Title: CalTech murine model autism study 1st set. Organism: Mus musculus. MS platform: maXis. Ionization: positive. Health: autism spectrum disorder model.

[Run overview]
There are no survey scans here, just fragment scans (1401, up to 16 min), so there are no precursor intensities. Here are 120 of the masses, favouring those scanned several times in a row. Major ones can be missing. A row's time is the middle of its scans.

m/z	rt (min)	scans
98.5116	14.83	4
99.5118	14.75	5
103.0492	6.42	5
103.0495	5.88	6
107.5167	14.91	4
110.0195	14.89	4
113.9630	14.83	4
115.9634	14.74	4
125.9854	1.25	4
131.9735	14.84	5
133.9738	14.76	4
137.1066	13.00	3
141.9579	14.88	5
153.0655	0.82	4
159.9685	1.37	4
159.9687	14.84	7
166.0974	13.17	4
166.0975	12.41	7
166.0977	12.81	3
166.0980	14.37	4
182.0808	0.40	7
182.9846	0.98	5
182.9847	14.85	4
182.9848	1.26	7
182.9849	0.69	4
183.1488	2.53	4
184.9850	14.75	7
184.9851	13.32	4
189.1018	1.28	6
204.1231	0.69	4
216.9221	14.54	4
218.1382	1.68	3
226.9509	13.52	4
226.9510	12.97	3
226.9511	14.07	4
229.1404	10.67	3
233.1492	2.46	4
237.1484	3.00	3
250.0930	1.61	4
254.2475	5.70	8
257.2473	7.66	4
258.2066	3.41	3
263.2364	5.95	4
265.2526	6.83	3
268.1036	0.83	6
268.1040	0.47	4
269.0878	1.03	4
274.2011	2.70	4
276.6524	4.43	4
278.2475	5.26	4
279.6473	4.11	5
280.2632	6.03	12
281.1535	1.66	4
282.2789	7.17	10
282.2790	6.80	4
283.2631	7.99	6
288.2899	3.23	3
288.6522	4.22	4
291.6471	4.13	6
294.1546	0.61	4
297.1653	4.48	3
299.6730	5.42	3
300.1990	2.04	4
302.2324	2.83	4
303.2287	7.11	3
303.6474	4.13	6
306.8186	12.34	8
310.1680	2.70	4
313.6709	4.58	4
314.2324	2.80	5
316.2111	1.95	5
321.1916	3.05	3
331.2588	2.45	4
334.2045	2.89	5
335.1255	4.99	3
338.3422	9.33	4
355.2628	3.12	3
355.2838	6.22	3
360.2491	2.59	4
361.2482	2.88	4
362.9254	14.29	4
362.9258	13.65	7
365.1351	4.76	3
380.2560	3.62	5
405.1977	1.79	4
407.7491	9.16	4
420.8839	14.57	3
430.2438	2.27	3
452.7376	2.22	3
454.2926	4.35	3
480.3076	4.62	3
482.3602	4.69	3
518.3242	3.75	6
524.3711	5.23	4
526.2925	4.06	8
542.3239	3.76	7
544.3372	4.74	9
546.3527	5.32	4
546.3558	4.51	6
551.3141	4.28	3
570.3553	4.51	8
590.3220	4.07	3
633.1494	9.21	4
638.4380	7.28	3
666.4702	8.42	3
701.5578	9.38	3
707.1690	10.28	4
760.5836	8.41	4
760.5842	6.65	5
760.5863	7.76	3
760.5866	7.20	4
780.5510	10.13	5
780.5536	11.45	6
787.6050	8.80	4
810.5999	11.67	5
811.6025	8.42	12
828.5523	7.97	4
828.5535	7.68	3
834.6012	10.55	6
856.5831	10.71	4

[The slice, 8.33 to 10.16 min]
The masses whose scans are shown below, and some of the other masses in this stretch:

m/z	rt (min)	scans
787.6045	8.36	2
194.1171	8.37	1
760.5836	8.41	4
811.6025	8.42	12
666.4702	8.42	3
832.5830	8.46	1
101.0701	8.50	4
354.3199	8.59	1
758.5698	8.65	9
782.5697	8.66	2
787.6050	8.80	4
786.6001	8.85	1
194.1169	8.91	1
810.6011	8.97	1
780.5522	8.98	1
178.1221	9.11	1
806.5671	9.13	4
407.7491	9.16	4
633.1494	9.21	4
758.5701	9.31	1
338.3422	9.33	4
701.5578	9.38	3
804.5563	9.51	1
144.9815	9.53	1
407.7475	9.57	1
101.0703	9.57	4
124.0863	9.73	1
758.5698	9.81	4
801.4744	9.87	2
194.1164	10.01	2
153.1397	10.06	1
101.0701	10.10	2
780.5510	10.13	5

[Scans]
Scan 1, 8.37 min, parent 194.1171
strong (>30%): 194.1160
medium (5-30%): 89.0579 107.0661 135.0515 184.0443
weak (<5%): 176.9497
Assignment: Best ion formula, uncertain: C11H16NO2+.

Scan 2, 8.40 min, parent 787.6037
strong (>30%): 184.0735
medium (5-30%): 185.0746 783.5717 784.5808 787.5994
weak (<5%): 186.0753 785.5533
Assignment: Composition C44H85NO8P+; not identified further. (p = 0.94) Class: Glycerophospholipids. What was isolated is the M+1 isotope of that ion.

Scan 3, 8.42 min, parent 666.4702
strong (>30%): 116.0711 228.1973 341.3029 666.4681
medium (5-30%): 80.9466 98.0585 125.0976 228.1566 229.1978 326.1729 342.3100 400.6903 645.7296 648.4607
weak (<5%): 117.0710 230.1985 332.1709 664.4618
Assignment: Best ion formula, uncertain: C34H69NO9P+. (p = 0.57).
Peak assignments: 98.0585 C5H8NO+ | 116.0711 C5H10NO2+ | 341.3029 C21H41O3+ | 648.4607 C34H67NO8P+ | 666.4681 C34H69NO9P+ (precursor)

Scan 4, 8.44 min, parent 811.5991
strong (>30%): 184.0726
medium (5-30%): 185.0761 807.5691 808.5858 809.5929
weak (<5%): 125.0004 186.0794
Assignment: A weak lead: PC 38:4, C46H84NO8P, [M+H]+. What was isolated is the M+1 isotope of that ion. (p = 0.67)

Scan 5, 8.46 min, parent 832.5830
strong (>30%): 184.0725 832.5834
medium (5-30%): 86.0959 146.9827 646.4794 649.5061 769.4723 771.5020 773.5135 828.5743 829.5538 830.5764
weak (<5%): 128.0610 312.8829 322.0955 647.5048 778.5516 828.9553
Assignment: Lipid PC 40:7 (C48H82NO8P, [M+H]+); chains and positions are not fixed. (p = 0.93).
Peak assignments: 86.0959 C5H12N+ | 146.9827 C4H4O4P+ | 184.0725 C5H15NO4P+ | 646.4794 C35H69NO7P+ | 773.5135 C45H74O8P+

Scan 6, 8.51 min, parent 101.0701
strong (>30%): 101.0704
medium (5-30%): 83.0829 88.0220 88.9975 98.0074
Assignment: Best ion formula, uncertain: C4H9N2O+. A better scan would help confirm this.

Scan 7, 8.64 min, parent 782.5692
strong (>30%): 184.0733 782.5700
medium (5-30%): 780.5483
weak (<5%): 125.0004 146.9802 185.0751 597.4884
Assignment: Best ion formula, uncertain: C44H81NO8P+. (p = 0.70). Class: Glycerophospholipids.
Peak assignments: 184.0733 C5H15NO4P+ | 782.5700 C44H81NO8P+ (precursor)

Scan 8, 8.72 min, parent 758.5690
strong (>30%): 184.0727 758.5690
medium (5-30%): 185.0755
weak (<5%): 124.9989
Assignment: A weak lead: PC 34:2, C42H80NO8P, [M+H]+. (p = 0.54).
Peak assignments: 184.0727 C5H15NO4P+ | 758.5690 C42H81NO8P+ (precursor)

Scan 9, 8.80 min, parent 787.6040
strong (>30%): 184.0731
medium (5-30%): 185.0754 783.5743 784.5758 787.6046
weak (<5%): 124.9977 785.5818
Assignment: Composition C44H85NO8P+; not identified further. (p = 0.91) Class: Glycerophospholipids. What was isolated is the M+1 isotope of that ion.

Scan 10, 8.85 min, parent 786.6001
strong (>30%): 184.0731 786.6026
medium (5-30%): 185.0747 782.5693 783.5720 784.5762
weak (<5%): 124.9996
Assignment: Lipid: PC 36:2 (C44H84NO8P, [M+H]+).
Peak assignments: 124.9996 C2H6O4P+ | 184.0731 C5H15NO4P+ | 786.6026 C44H85NO8P+ (precursor)

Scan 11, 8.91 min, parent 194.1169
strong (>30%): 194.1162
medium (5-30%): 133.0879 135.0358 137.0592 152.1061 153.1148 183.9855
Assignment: Likely formula C11H15NO2 ([M+H]+, ion C11H16NO2+). (p = 0.72).
Peak assignments: 137.0592 C8H9O2+ | 152.1061 C9H14NO+ | 194.1162 C11H16NO2+ (precursor)
Ranked candidates for C11H15NO2 [M+H]+: 4-[(cyclopropylamino)methyl]-2-methoxyphenol, COc1cc(CNC2CC2)ccc1O (14%) | none of these (86%)

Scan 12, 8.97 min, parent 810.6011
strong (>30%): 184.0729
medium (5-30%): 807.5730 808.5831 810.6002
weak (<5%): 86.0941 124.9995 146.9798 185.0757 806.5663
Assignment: Likely formula C46H84NO8P ([M+H]+, ion C46H85NO8P+). (p = 0.98). Class: Glycerophospholipids.
Peak assignments: 124.9995 C2H6O4P+ | 184.0729 C5H15NO4P+ | 810.6002 C46H85NO8P+ (precursor)

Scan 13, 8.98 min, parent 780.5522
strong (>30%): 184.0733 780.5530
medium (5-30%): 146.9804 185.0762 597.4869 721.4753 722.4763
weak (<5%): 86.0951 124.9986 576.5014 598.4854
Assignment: Best ion formula, uncertain: C42H80NNaO8P+. (p = 0.62). Class: Glycerophospholipids.
Peak assignments: 146.9804 C2H5NaO4P+ | 721.4753 C39H71NaO8P+ | 780.5530 C42H80NNaO8P+ (precursor)

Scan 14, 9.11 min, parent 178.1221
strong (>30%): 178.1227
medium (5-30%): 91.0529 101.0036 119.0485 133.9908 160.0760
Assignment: Composition C11H16NO+; not identified further.

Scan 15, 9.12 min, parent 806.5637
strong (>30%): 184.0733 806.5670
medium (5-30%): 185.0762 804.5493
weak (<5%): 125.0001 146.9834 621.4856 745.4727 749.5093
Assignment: Likely formula C46H80NO8P ([M+H]+, ion C46H81NO8P+). (p = 0.94). Class: Glycerophospholipids.
Peak assignments: 184.0733 C5H15NO4P+ | 806.5670 C46H81NO8P+ (precursor)

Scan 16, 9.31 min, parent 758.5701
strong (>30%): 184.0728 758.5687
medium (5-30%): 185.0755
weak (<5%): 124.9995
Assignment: A weak lead: PC 34:2, C42H80NO8P, [M+H]+. (p = 0.54).
Peak assignments: 184.0728 C5H15NO4P+ | 758.5687 C42H81NO8P+ (precursor)

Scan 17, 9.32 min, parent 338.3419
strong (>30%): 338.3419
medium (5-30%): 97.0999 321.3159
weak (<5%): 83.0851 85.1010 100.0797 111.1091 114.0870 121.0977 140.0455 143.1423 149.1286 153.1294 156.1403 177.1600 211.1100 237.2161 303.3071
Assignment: Composition C22H44NO+; not identified further.

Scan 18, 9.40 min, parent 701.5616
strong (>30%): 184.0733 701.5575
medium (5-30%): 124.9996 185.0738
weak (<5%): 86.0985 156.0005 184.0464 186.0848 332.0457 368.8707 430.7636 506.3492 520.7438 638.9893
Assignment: Lipid: SM 34:2;O2 (C39H77N2O6P, [M+H]+). Only the total of carbons and double bonds is known.
Peak assignments: 124.9996 C2H6O4P+ | 184.0733 C5H15NO4P+ | 701.5575 C39H78N2O6P+ (precursor)

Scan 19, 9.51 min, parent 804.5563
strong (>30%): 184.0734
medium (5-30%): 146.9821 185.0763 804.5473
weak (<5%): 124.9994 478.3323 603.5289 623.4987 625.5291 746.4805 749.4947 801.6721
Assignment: Lipid PC 38:7 (C46H78NO8P, [M+H]+); chains and positions are not fixed. (p = 0.92).
Peak assignments: 124.9994 C2H6O4P+ | 184.0734 C5H15NO4P+ | 804.5473 C46H79NO8P+ (precursor)

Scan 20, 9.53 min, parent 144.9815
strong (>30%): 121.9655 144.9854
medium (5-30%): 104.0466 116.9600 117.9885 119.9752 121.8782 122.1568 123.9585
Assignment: Likely formula C2H6ClO3P ([M+H]+, ion C2H7ClO3P+). Some main peaks are unassigned, so the spectrum may be mixed.

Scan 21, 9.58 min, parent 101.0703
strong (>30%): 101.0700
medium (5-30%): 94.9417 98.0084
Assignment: Best ion formula, uncertain: C4H9N2O+.

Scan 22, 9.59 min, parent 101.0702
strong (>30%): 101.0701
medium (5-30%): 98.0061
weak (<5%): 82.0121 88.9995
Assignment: Best ion formula, uncertain: C4H9N2O+. A better scan would help confirm this.

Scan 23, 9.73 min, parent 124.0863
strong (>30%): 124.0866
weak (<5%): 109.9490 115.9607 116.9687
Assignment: Best ion formula, uncertain: C6H10N3+.

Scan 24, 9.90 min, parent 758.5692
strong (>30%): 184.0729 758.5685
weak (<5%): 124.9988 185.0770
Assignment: A weak lead: PC 34:2, C42H80NO8P, [M+H]+. (p = 0.54).
Peak assignments: 184.0729 C5H15NO4P+ | 758.5685 C42H81NO8P+ (precursor)

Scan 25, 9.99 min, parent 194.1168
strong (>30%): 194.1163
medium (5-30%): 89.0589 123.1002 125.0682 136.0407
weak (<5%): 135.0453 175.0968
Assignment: Best ion formula, uncertain: C11H16NO2+.

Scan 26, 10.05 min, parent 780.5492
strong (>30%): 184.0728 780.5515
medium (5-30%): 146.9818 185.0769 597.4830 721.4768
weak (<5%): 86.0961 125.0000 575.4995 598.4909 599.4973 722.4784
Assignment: Best ion formula, uncertain: C42H80NNaO8P+. (p = 0.62). Class: Glycerophospholipids.
Peak assignments: 146.9818 C2H5NaO4P+ | 721.4768 C39H71NaO8P+ | 780.5515 C42H80NNaO8P+ (precursor)

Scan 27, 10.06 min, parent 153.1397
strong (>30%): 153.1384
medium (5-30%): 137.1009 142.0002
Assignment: Best ion formula, uncertain: C9H17N2+. A better scan would help confirm this.

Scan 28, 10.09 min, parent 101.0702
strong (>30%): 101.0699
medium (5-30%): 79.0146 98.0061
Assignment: Best ion formula, uncertain: C4H9N2O+. A better scan would help confirm this.

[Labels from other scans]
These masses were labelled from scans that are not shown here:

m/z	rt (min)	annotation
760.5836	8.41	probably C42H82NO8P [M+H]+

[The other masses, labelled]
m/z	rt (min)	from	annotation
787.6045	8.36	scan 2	perhaps an isotope peak of C44H85NO8P+
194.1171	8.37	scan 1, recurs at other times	tentatively C11H16NO2+ (perhaps background, or a peak's tail)
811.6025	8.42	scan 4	perhaps an isotope peak of C46H85NO8P+
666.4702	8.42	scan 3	tentatively C34H69NO9P+
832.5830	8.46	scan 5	PC 40:7, C48H82NO8P [M+H]+
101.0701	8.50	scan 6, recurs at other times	tentatively C4H9N2O+ (perhaps background, or a peak's tail)
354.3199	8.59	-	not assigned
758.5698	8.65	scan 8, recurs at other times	tentatively PC 34:2, C42H80NO8P [M+H]+ (perhaps background, or a peak's tail)
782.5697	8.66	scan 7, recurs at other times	tentatively C44H81NO8P+ (perhaps background, or a peak's tail)
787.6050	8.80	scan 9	perhaps an isotope peak of C44H85NO8P+
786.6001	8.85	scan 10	PC 36:2, C44H84NO8P [M+H]+
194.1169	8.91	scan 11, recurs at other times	probably C11H15NO2 [M+H]+ (perhaps background, or a peak's tail)
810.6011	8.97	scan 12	probably C46H84NO8P [M+H]+
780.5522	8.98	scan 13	tentatively C42H80NNaO8P+
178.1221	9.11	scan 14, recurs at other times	probably C11H16NO+ (perhaps background, or a peak's tail)
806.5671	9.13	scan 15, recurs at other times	probably C46H80NO8P [M+H]+ (perhaps background, or a peak's tail)
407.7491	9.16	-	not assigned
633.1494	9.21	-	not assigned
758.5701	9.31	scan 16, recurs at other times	tentatively PC 34:2, C42H80NO8P [M+H]+ (perhaps background, or a peak's tail)
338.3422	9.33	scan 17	probably C22H44NO+
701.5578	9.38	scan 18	SM 34:2;O2, C39H77N2O6P [M+H]+
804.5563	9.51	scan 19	PC 38:7, C46H78NO8P [M+H]+
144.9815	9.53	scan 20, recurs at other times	probably C2H6ClO3P [M+H]+ (the spectrum may be mixed) (perhaps background, or a peak's tail)
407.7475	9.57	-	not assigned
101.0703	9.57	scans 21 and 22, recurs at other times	tentatively C4H9N2O+ (perhaps background, or a peak's tail)
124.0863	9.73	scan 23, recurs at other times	tentatively C6H10N3+ (perhaps background, or a peak's tail)
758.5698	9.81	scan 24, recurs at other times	tentatively PC 34:2, C42H80NO8P [M+H]+ (perhaps background, or a peak's tail)
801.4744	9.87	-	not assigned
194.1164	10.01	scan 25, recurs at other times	tentatively C11H16NO2+ (perhaps background, or a peak's tail)
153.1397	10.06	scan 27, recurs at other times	tentatively C9H17N2+ (perhaps background, or a peak's tail)
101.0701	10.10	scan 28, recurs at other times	tentatively C4H9N2O+ (perhaps background, or a peak's tail)
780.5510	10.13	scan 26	tentatively C42H80NNaO8P+